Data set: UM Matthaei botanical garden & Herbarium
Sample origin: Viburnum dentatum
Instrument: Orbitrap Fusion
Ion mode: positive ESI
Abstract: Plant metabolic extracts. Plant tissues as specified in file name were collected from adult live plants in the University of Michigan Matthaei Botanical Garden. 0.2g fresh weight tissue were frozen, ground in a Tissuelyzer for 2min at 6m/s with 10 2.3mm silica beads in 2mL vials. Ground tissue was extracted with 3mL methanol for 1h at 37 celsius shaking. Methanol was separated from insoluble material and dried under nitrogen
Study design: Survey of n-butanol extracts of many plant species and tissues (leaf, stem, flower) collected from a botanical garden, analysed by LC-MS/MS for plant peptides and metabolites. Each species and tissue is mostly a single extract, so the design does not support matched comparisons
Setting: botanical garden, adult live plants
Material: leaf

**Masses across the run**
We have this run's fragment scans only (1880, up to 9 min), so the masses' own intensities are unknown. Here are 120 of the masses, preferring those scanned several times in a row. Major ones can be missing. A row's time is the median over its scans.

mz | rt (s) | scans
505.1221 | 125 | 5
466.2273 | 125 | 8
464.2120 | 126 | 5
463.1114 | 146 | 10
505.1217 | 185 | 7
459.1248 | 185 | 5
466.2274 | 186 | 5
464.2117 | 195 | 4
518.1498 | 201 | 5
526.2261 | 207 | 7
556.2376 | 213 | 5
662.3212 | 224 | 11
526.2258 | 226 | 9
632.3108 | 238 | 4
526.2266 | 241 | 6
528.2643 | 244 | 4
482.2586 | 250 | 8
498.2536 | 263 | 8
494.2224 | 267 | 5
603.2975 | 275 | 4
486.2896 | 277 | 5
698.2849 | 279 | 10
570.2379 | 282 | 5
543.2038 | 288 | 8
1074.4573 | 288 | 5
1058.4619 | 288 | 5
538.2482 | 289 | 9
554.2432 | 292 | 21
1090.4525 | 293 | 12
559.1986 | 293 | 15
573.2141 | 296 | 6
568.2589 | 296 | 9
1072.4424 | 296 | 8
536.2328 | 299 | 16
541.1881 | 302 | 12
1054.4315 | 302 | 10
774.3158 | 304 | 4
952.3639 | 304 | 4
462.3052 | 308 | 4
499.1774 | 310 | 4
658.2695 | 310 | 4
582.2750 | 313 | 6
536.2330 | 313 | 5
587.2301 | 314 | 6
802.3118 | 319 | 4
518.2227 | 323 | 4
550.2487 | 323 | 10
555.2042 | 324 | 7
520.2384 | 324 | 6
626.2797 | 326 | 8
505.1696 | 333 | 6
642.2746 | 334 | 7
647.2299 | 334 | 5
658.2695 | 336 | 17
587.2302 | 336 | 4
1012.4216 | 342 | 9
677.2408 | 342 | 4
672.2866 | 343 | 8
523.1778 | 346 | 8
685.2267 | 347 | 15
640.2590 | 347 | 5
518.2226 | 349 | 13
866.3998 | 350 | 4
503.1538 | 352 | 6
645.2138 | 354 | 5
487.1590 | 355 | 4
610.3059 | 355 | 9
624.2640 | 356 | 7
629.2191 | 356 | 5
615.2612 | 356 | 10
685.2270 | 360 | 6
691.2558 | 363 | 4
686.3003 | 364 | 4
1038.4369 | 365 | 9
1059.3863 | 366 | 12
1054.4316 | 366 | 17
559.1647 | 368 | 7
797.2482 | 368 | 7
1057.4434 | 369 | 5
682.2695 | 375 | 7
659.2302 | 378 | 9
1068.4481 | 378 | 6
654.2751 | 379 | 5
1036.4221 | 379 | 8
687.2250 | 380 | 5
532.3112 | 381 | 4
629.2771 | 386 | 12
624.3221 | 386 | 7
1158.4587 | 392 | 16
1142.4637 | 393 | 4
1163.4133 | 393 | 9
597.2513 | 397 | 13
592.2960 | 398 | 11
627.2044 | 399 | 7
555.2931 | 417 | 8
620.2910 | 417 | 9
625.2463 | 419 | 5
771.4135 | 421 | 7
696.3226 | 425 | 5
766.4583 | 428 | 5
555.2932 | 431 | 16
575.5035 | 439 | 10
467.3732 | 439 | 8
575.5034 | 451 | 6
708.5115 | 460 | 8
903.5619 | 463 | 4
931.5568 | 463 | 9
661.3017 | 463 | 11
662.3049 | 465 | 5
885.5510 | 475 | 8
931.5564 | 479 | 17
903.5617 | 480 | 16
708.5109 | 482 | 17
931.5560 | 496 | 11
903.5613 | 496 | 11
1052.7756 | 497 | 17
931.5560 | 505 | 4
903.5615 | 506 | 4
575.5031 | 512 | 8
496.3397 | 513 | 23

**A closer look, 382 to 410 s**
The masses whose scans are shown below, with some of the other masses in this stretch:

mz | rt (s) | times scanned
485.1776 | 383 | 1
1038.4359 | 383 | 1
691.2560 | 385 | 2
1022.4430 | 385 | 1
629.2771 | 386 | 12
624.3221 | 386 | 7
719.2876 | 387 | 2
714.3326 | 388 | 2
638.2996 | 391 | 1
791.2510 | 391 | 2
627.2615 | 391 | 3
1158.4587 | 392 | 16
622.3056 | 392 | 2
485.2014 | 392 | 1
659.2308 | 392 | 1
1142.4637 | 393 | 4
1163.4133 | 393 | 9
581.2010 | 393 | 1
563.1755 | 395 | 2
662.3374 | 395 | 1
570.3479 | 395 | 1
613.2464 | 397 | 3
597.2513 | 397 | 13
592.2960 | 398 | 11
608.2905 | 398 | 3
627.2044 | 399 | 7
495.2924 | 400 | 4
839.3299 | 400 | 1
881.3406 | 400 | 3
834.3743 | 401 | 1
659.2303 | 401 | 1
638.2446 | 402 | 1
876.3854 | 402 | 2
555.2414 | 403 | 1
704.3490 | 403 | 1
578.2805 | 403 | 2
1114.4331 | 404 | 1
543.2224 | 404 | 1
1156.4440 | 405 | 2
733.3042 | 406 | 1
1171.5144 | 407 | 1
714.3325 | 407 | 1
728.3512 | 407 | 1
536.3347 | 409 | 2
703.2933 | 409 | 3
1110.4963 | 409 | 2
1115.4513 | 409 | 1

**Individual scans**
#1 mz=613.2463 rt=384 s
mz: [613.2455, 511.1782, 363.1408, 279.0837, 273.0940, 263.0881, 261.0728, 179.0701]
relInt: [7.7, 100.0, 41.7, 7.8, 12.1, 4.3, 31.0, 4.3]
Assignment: Level 3: related to the [M+Na]+ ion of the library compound, CC(=O)OCC1(O)C(O)CC2C(COC3OC(CO)C(O)C(O)C3O)=COC(OC(=O)CC(C)C)C21, with +C4H6O (+70.0419 Da). 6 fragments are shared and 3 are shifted. So [M+Na]+ of C27H42O14. The formula is firmer than the structure.
Peak formulas, by exact mass: m/z 613.2455 C27H42NaO14+ precursor | m/z 511.1782 C22H32NaO12+ | m/z 363.1408 C17H24NaO7+ | m/z 279.0837 C12H16NaO6+ | m/z 273.0940 C10H18NaO7+ | m/z 261.0728 C12H14NaO5+

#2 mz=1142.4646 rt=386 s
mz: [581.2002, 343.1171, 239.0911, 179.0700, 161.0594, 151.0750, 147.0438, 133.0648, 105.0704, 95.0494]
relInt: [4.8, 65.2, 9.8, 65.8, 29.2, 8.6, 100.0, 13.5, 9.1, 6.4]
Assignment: Small ions: 105.0704 C8H9+, 95.0494 C6H7O+. No formula scored well. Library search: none.

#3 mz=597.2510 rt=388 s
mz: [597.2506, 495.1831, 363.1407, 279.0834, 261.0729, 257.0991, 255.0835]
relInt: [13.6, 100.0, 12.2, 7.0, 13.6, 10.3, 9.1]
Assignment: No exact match. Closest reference: a known compound, CC(=O)OCC1(O)C(O)CC2C(COC3OC(CO)C(O)C(O)C3O)=COC(OC(=O)CC(C)C)C21 ([M+Na]+ 543.2048), shifted by +54.0470 (+C4H6). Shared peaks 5, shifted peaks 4. Formula C27H42O13, [M+Na]+. Treat the relationship as a lead only.
Peak formulas, by exact mass: m/z 597.2506 C27H42NaO13+ precursor | m/z 495.1831 C22H32NaO11+ | m/z 363.1407 C17H24NaO7+ | m/z 279.0834 C12H16NaO6+ | m/z 261.0729 C12H14NaO5+ | m/z 257.0991 C10H18NaO6+ | m/z 255.0835 C10H16NaO6+

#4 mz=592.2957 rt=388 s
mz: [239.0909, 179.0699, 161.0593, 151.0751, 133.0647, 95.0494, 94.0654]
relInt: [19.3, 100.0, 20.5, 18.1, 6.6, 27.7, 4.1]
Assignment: Appears at about the same time as scan 3, and together they fit one molecule, C27H42O13, as [M+Na]+ there and [M+NH4]+ here. The ion is then C27H46NO13+.
Peak formulas, by exact mass: m/z 239.0909 C12H15O5+ | m/z 151.0751 C9H11O2+ | m/z 133.0647 C9H9O+ | m/z 95.0494 C6H7O+

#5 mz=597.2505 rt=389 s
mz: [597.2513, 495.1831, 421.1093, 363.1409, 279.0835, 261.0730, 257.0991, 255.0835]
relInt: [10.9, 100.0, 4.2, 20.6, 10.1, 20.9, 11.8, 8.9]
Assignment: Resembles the [M+Na]+ spectrum of a known compound (CC(=O)OCC1(O)C(O)CC2C(COC3OC(CO)C(O)C(O)C3O)=COC(OC(=O)CC(C)C)C21, m/z 543.2048); the precursor differs by +C4H6. (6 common, 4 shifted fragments) Formula C27H42O13, [M+Na]+. The scaffold is a hypothesis.
Peak formulas, by exact mass: m/z 597.2513 C27H42NaO13+ precursor | m/z 495.1831 C22H32NaO11+ | m/z 363.1409 C17H24NaO7+ | m/z 279.0835 C12H16NaO6+ | m/z 261.0730 C12H14NaO5+ | m/z 257.0991 C10H18NaO6+ | m/z 255.0835 C10H16NaO6+

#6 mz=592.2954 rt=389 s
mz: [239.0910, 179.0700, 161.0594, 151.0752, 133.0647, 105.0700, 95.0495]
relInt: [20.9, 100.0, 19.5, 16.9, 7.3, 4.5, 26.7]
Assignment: Comes out with scan 3, and together they fit one molecule, C27H42O13, as [M+Na]+ there and [M+NH4]+ here. The ion is then C27H46NO13+.
Peak formulas, by exact mass: m/z 239.0910 C12H15O5+ | m/z 151.0752 C9H11O2+ | m/z 133.0647 C9H9O+ | m/z 105.0700 C8H9+ | m/z 95.0495 C6H7O+

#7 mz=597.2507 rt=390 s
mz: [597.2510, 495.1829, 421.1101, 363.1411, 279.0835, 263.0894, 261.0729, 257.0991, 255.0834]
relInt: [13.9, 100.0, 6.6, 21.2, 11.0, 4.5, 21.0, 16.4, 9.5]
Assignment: Level 3: related to the [M+Na]+ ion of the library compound, CC(=O)OCC1(O)C(O)CC2C(COC3OC(CO)C(O)C(O)C3O)=COC(OC(=O)CC(C)C)C21, with +C4H6 (+54.0470 Da). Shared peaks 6, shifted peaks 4. Formula C27H42O13, [M+Na]+. The link is tentative.
Peak formulas, by exact mass: m/z 597.2510 C27H42NaO13+ precursor | m/z 495.1829 C22H32NaO11+ | m/z 363.1411 C17H24NaO7+ | m/z 279.0835 C12H16NaO6+ | m/z 263.0894 C12H16NaO5+ | m/z 261.0729 C12H14NaO5+ | m/z 257.0991 C10H18NaO6+ | m/z 255.0834 C10H16NaO6+

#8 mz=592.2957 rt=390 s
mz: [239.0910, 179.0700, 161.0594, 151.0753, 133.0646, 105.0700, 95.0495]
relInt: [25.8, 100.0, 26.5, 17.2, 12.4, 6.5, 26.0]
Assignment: Appears at about the same time as scan 3, and together they fit one molecule, C27H42O13, as [M+Na]+ there and [M+NH4]+ here. The ion is then C27H46NO13+.
Peak formulas, by exact mass: m/z 239.0910 C12H15O5+ | m/z 151.0753 C9H11O2+ | m/z 133.0646 C9H9O+ | m/z 105.0700 C8H9+ | m/z 95.0495 C6H7O+

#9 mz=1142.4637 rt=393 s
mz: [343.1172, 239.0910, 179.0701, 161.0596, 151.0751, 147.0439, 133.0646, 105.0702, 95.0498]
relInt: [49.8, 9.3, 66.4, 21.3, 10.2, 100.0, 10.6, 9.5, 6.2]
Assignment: Small ions: 105.0702 C8H9+, 95.0498 C6H7O+. No formula scored well. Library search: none.

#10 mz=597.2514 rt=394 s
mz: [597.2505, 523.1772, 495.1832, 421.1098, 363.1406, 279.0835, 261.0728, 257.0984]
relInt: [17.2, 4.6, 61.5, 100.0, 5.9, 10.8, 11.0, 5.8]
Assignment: Likely formula C27H42O13 ([M+Na]+, ion C27H42NaO13+). (p = 0.96). Likely class: Prenol lipids.
Peak formulas, by exact mass: m/z 597.2505 C27H42NaO13+ precursor | m/z 523.1772 C23H32NaO12+ (loss of C4H10O) | m/z 495.1832 C22H32NaO11+ | m/z 421.1098 C18H22NaO10+ | m/z 363.1406 C17H24NaO7+ | m/z 279.0835 C12H16NaO6+ | m/z 261.0728 C12H14NaO5+

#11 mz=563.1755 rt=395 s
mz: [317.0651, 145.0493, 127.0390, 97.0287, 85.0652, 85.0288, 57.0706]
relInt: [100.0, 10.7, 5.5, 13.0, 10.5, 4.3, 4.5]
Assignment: Likely formula C27H30O13 ([M+H]+, ion C27H31O13+). (p = 0.99). Likely class: Flavonoids.
Peak formulas, by exact mass: m/z 317.0651 C16H13O7+ | m/z 145.0493 C6H9O4+ | m/z 127.0390 C6H7O3+ | m/z 97.0287 C5H5O2+ | m/z 85.0652 C5H9O+ | m/z 85.0288 C4H5O2+ | m/z 57.0706 C4H9+

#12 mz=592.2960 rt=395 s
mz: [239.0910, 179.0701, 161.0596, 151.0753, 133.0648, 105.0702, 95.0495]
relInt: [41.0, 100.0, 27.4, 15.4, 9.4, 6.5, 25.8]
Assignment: Comes out with scan 3, and the two masses fit one molecule, C27H42O13, as [M+Na]+ there and [M+NH4]+ here. So this ion is probably C27H46NO13+.
Peak formulas, by exact mass: m/z 239.0910 C12H15O5+ | m/z 151.0753 C9H11O2+ | m/z 133.0648 C9H9O+ | m/z 105.0702 C8H9+ | m/z 95.0495 C6H7O+

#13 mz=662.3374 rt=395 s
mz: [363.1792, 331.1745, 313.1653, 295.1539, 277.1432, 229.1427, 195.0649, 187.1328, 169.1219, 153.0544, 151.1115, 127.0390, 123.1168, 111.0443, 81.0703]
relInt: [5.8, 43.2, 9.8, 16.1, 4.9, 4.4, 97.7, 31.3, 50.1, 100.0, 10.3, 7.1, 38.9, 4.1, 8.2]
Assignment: Small ions: 153.0544 C8H9O3+, 151.1115 C10H15O+, 127.0390 C6H7O3+, 123.1168 C9H15+, 81.0703 C6H9+. No formula scored well. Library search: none.

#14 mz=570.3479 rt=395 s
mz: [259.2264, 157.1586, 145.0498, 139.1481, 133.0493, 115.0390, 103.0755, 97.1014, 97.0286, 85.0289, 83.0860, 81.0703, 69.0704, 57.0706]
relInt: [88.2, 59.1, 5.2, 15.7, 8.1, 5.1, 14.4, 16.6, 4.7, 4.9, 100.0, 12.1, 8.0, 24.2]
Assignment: Best ion formula, uncertain: C26H52NO12+. (p = 0.58).
Candidates for C26H48O12 [M+NH4]+, with the chance of each: CCCCCCCCCCCCCC(=O)OCC1OC(OC2OC(CO)C(O)C(O)C2O)C(O)C(O)C1O (0.09) | CCCCCCCCCCCCCC(=O)OCC1OC(OC2(CO)OC(CO)C(O)C2O)C(O)C(O)C1O (0.03) | not listed (0.88)
Peak formulas, by exact mass: m/z 259.2264 C15H31O3+ | m/z 157.1586 C10H21O+ | m/z 145.0498 C6H9O4+ | m/z 139.1481 C10H19+ | m/z 133.0493 C5H9O4+ | m/z 115.0390 C5H7O3+ | m/z 103.0755 C5H11O2+ | m/z 97.1014 C7H13+ | m/z 97.0286 C5H5O2+ | m/z 85.0289 C4H5O2+ | m/z 83.0860 C6H11+ | m/z 81.0703 C6H9+ | m/z 69.0704 C5H9+ | m/z 57.0706 C4H9+

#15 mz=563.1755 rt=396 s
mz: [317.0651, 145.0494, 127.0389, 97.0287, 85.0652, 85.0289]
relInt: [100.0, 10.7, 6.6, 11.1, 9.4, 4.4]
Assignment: Ion formula C27H31O13+; adduct and structure open. (p = 1.00).
Peak formulas, by exact mass: m/z 317.0651 C16H13O7+ | m/z 145.0494 C6H9O4+ | m/z 127.0389 C6H7O3+ | m/z 97.0287 C5H5O2+ | m/z 85.0652 C5H9O+ | m/z 85.0289 C4H5O2+

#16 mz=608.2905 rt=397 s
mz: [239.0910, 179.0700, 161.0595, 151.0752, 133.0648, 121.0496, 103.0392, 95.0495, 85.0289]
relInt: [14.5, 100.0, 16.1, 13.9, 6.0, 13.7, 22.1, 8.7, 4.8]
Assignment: This mass peaks at the same time as that of scan 1, and the two masses fit one molecule, C27H42O14, as [M+Na]+ there and [M+NH4]+ here. That would make the ion C27H46NO14+.
Peak formulas, by exact mass: m/z 239.0910 C12H15O5+ | m/z 151.0752 C9H11O2+ | m/z 133.0648 C9H9O+ | m/z 121.0496 C4H9O4+ | m/z 103.0392 C4H7O3+ | m/z 95.0495 C6H7O+ | m/z 85.0289 C4H5O2+

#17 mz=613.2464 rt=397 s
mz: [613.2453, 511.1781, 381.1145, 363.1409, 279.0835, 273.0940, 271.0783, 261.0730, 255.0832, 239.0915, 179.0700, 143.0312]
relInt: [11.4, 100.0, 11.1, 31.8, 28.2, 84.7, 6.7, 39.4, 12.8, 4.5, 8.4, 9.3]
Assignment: Likely formula C27H42O14 ([M+Na]+, ion C27H42NaO14+). (p = 0.99). Likely class: Prenol lipids.
Peak formulas, by exact mass: m/z 613.2453 C27H42NaO14+ precursor | m/z 511.1781 C22H32NaO12+ | m/z 363.1409 C17H24NaO7+ | m/z 279.0835 C12H16NaO6+ | m/z 273.0940 C10H18NaO7+ | m/z 271.0783 C10H16NaO7+ | m/z 261.0730 C12H14NaO5+ | m/z 255.0832 C10H16NaO6+ | m/z 239.0915 C12H15O5+ | m/z 143.0312 C4H8NaO4+

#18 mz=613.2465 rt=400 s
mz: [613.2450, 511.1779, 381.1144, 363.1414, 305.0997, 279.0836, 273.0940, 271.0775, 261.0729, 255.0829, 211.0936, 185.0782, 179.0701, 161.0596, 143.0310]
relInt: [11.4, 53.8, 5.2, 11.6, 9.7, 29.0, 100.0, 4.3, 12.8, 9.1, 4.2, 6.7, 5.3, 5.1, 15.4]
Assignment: Likely formula C27H42O14 ([M+Na]+, ion C27H42NaO14+). (p = 0.98). Likely class: Prenol lipids.
Peak formulas, by exact mass: m/z 613.2450 C27H42NaO14+ precursor | m/z 511.1779 C22H32NaO12+ | m/z 363.1414 C17H24NaO7+ | m/z 305.0997 C14H18NaO6+ | m/z 279.0836 C12H16NaO6+ | m/z 273.0940 C10H18NaO7+ | m/z 261.0729 C12H14NaO5+ | m/z 211.0936 C9H16NaO4+ | m/z 185.0782 C7H14NaO4+ | m/z 143.0310 C4H8NaO4+

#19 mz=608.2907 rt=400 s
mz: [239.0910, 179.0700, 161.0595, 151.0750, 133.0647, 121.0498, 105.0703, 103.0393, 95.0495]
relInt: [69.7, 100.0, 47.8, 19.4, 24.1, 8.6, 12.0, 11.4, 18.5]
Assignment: This mass peaks at the same time as that of scan 1, and together they fit one molecule, C27H42O14, as [M+Na]+ there and [M+NH4]+ here. The ion is then C27H46NO14+.
Peak formulas, by exact mass: m/z 239.0910 C12H15O5+ | m/z 151.0750 C9H11O2+ | m/z 133.0647 C9H9O+ | m/z 121.0498 C4H9O4+ | m/z 105.0703 C8H9+ | m/z 103.0393 C4H7O3+ | m/z 95.0495 C6H7O+

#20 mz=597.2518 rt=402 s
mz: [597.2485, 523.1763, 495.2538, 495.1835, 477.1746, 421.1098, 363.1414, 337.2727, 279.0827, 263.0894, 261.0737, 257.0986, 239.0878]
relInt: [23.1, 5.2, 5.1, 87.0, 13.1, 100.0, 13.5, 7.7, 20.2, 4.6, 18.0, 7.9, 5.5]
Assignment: Likely formula C27H42O13 ([M+Na]+, ion C27H42NaO13+). (p = 0.96). Likely class: Prenol lipids.
Peak formulas, by exact mass: m/z 597.2485 C27H42NaO13+ precursor | m/z 495.1835 C22H32NaO11+ | m/z 421.1098 C18H22NaO10+ | m/z 363.1414 C17H24NaO7+ | m/z 337.2727 C19H38NaO3+ | m/z 263.0894 C12H16NaO5+ | m/z 261.0737 C12H14NaO5+

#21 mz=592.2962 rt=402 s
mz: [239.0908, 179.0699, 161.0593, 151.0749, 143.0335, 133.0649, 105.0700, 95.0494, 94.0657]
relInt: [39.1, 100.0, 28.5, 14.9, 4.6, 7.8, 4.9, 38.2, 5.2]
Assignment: This mass peaks at the same time as that of scan 3, and together they fit one molecule, C27H42O13, as [M+Na]+ there and [M+NH4]+ here. The ion is then C27H46NO13+.
Peak formulas, by exact mass: m/z 239.0908 C12H15O5+ | m/z 151.0749 C9H11O2+ | m/z 143.0335 C6H7O4+ | m/z 133.0649 C9H9O+ | m/z 105.0700 C8H9+ | m/z 95.0494 C6H7O+

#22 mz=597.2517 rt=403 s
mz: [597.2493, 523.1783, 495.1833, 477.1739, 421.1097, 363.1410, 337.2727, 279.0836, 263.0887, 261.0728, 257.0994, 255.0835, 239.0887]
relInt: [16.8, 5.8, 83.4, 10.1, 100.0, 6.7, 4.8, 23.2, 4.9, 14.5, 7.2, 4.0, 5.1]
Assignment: Likely formula C27H42O13 ([M+Na]+, ion C27H42NaO13+). (p = 0.97). Likely class: Prenol lipids.
Peak formulas, by exact mass: m/z 597.2493 C27H42NaO13+ precursor | m/z 523.1783 C23H32NaO12+ (loss of C4H10O) | m/z 495.1833 C22H32NaO11+ | m/z 477.1739 C22H30NaO10+ | m/z 421.1097 C18H22NaO10+ | m/z 363.1410 C17H24NaO7+ | m/z 337.2727 C19H38NaO3+ | m/z 279.0836 C12H16NaO6+ | m/z 263.0887 C12H16NaO5+ | m/z 261.0728 C12H14NaO5+ | m/z 257.0994 C10H18NaO6+ | m/z 255.0835 C10H16NaO6+ | m/z 239.0887 C10H16NaO5+

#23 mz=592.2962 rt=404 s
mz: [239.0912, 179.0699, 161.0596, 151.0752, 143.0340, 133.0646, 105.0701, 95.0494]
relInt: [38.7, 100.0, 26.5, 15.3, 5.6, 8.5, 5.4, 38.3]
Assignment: This mass peaks at the same time as that of scan 3, and the two masses fit one molecule, C27H42O13, as [M+Na]+ there and [M+NH4]+ here. The ion is then C27H46NO13+.
Peak formulas, by exact mass: m/z 239.0912 C12H15O5+ | m/z 151.0752 C9H11O2+ | m/z 143.0340 C6H7O4+ | m/z 133.0646 C9H9O+ | m/z 105.0701 C8H9+ | m/z 95.0494 C6H7O+

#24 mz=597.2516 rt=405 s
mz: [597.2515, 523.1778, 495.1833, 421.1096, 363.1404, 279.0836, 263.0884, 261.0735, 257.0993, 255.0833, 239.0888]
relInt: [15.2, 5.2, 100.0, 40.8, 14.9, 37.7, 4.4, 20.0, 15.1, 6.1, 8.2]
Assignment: Level 3: related to the [M+Na]+ ion of a known compound, CC(=O)OCC1(O)C(O)CC2C(COC3OC(CO)C(O)C(O)C3O)=COC(OC(=O)CC(C)C)C21, with +C4H6 (+54.0470 Da). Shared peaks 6, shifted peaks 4. That gives C27H42O13 ([M+Na]+). Treat the relationship as a lead only.
Peak formulas, by exact mass: m/z 597.2515 C27H42NaO13+ precursor | m/z 495.1833 C22H32NaO11+ | m/z 279.0836 C12H16NaO6+ | m/z 263.0884 C12H16NaO5+ | m/z 261.0735 C12H14NaO5+ | m/z 257.0993 C10H18NaO6+ | m/z 255.0833 C10H16NaO6+ | m/z 239.0888 C10H16NaO5+

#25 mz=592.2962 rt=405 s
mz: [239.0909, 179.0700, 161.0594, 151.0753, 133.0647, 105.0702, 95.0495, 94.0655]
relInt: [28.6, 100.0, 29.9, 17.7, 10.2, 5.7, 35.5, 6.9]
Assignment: This mass peaks at the same time as that of scan 3, and the two masses fit one molecule, C27H42O13, as [M+Na]+ there and [M+NH4]+ here. The ion is then C27H46NO13+.
Peak formulas, by exact mass: m/z 239.0909 C12H15O5+ | m/z 151.0753 C9H11O2+ | m/z 133.0647 C9H9O+ | m/z 105.0702 C8H9+ | m/z 95.0495 C6H7O+

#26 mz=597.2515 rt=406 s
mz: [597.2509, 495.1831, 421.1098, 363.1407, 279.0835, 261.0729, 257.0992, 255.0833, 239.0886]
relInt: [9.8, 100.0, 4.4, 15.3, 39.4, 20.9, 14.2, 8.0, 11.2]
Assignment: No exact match. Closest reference: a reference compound, CC(=O)OCC1(O)C(O)CC2C(COC3OC(CO)C(O)C(O)C3O)=COC(OC(=O)CC(C)C)C21 ([M+Na]+ 543.2048), shifted by +54.0470 (+C4H6). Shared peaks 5, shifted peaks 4. Likely C27H42O13, observed as [M+Na]+. The formula is firmer than the structure.
Peak formulas, by exact mass: m/z 597.2509 C27H42NaO13+ precursor | m/z 495.1831 C22H32NaO11+ | m/z 363.1407 C17H24NaO7+ | m/z 279.0835 C12H16NaO6+ | m/z 261.0729 C12H14NaO5+ | m/z 257.0992 C10H18NaO6+ | m/z 255.0833 C10H16NaO6+ | m/z 239.0886 C10H16NaO5+

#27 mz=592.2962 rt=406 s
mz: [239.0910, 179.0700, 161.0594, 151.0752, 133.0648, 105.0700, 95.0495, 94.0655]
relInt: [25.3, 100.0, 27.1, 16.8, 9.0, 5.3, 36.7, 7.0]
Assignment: This mass peaks at the same time as that of scan 3, and together they fit one molecule, C27H42O13, as [M+Na]+ there and [M+NH4]+ here. The ion is then C27H46NO13+.
Peak formulas, by exact mass: m/z 239.0910 C12H15O5+ | m/z 151.0752 C9H11O2+ | m/z 133.0648 C9H9O+ | m/z 105.0700 C8H9+ | m/z 95.0495 C6H7O+

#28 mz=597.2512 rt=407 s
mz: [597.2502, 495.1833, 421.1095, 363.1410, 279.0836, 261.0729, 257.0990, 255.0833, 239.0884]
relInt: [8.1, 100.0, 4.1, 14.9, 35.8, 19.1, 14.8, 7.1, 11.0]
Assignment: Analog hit: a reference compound | CC(=O)OCC1(O)C(O)CC2C(COC3OC(CO)C(O)C(O)C3O)=COC(OC(=O)CC(C)C)C21 | [M+Na]+ | delta +54.0470 | +C4H6. (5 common, 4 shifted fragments) That gives C27H42O13 ([M+Na]+). The formula is firmer than the structure.
Peak formulas, by exact mass: m/z 597.2502 C27H42NaO13+ precursor | m/z 495.1833 C22H32NaO11+ | m/z 363.1410 C17H24NaO7+ | m/z 279.0836 C12H16NaO6+ | m/z 261.0729 C12H14NaO5+ | m/z 257.0990 C10H18NaO6+ | m/z 255.0833 C10H16NaO6+ | m/z 239.0884 C10H16NaO5+

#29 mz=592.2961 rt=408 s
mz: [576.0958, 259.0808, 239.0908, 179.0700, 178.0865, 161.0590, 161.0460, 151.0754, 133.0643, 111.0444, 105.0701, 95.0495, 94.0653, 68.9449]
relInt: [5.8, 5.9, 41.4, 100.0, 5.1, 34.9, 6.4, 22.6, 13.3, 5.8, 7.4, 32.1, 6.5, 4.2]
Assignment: This mass peaks at the same time as that of scan 3, and the two masses fit one molecule, C27H42O13, as [M+Na]+ there and [M+NH4]+ here. So this ion is probably C27H46NO13+.
Peak formulas, by exact mass: m/z 259.0808 C11H15O7+ | m/z 239.0908 C12H15O5+ | m/z 178.0865 C10H12NO2+ | m/z 151.0754 C9H11O2+ | m/z 133.0643 C9H9O+ | m/z 111.0444 C6H7O2+ | m/z 105.0701 C8H9+ | m/z 95.0495 C6H7O+

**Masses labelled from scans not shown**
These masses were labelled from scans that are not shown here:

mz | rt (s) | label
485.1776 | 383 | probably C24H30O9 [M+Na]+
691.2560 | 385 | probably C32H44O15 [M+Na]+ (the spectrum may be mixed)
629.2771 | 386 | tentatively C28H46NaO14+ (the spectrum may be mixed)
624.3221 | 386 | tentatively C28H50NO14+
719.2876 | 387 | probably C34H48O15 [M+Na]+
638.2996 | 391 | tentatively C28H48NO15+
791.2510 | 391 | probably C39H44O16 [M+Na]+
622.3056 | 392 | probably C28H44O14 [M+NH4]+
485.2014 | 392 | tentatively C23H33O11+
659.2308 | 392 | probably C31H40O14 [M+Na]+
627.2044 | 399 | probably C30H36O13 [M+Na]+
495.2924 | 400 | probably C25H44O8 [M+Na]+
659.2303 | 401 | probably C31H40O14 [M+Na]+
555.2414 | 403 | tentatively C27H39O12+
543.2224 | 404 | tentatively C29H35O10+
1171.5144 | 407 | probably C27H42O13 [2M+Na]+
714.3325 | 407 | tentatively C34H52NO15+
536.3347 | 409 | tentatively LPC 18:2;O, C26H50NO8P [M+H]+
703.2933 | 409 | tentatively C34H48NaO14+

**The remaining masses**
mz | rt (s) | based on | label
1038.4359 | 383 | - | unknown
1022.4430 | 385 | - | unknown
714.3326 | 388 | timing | probably [M+NH4]+ of the molecule that gives 719.2876 (C34H48O15)
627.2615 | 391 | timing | probably [M+Na]+ of the molecule that gives 622.3056 (C28H44O14)
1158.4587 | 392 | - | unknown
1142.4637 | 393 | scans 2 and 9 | unknown
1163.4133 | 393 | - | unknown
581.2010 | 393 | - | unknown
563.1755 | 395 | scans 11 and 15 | probably C27H30O13 [M+H]+
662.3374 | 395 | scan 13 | unknown
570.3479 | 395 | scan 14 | tentatively C26H52NO12+
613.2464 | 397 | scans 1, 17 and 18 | probably C27H42O14 [M+Na]+
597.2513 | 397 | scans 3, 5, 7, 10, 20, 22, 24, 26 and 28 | probably C27H42O13 [M+Na]+
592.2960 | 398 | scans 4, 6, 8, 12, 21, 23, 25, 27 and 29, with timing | probably [M+NH4]+ of the molecule that gives 597.2513 (C27H42O13)
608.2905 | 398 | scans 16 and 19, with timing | probably [M+NH4]+ of the molecule that gives 613.2464 (C27H42O14)
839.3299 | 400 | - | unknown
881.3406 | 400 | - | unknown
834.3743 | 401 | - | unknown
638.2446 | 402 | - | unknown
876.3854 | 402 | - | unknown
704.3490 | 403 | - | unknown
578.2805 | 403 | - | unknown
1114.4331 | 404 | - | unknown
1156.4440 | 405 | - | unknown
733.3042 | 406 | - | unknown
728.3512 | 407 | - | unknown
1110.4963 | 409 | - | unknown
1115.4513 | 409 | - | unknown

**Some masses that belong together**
- At 387 s, 2 masses probably come from one molecule, C34H48O15: 719.2876 [M+Na]+ and 714.3326 [M+NH4]+.
- At 392 s, 2 masses probably come from one molecule, C28H44O14: 622.3056 [M+NH4]+ and 627.2615 [M+Na]+.
- At 397 s, 2 masses probably come from one molecule, C27H42O14: 613.2464 [M+Na]+ and 608.2905 [M+NH4]+.
- At 397 s, 2 masses probably come from one molecule, C27H42O13: 597.2513 [M+Na]+ and 592.2960 [M+NH4]+.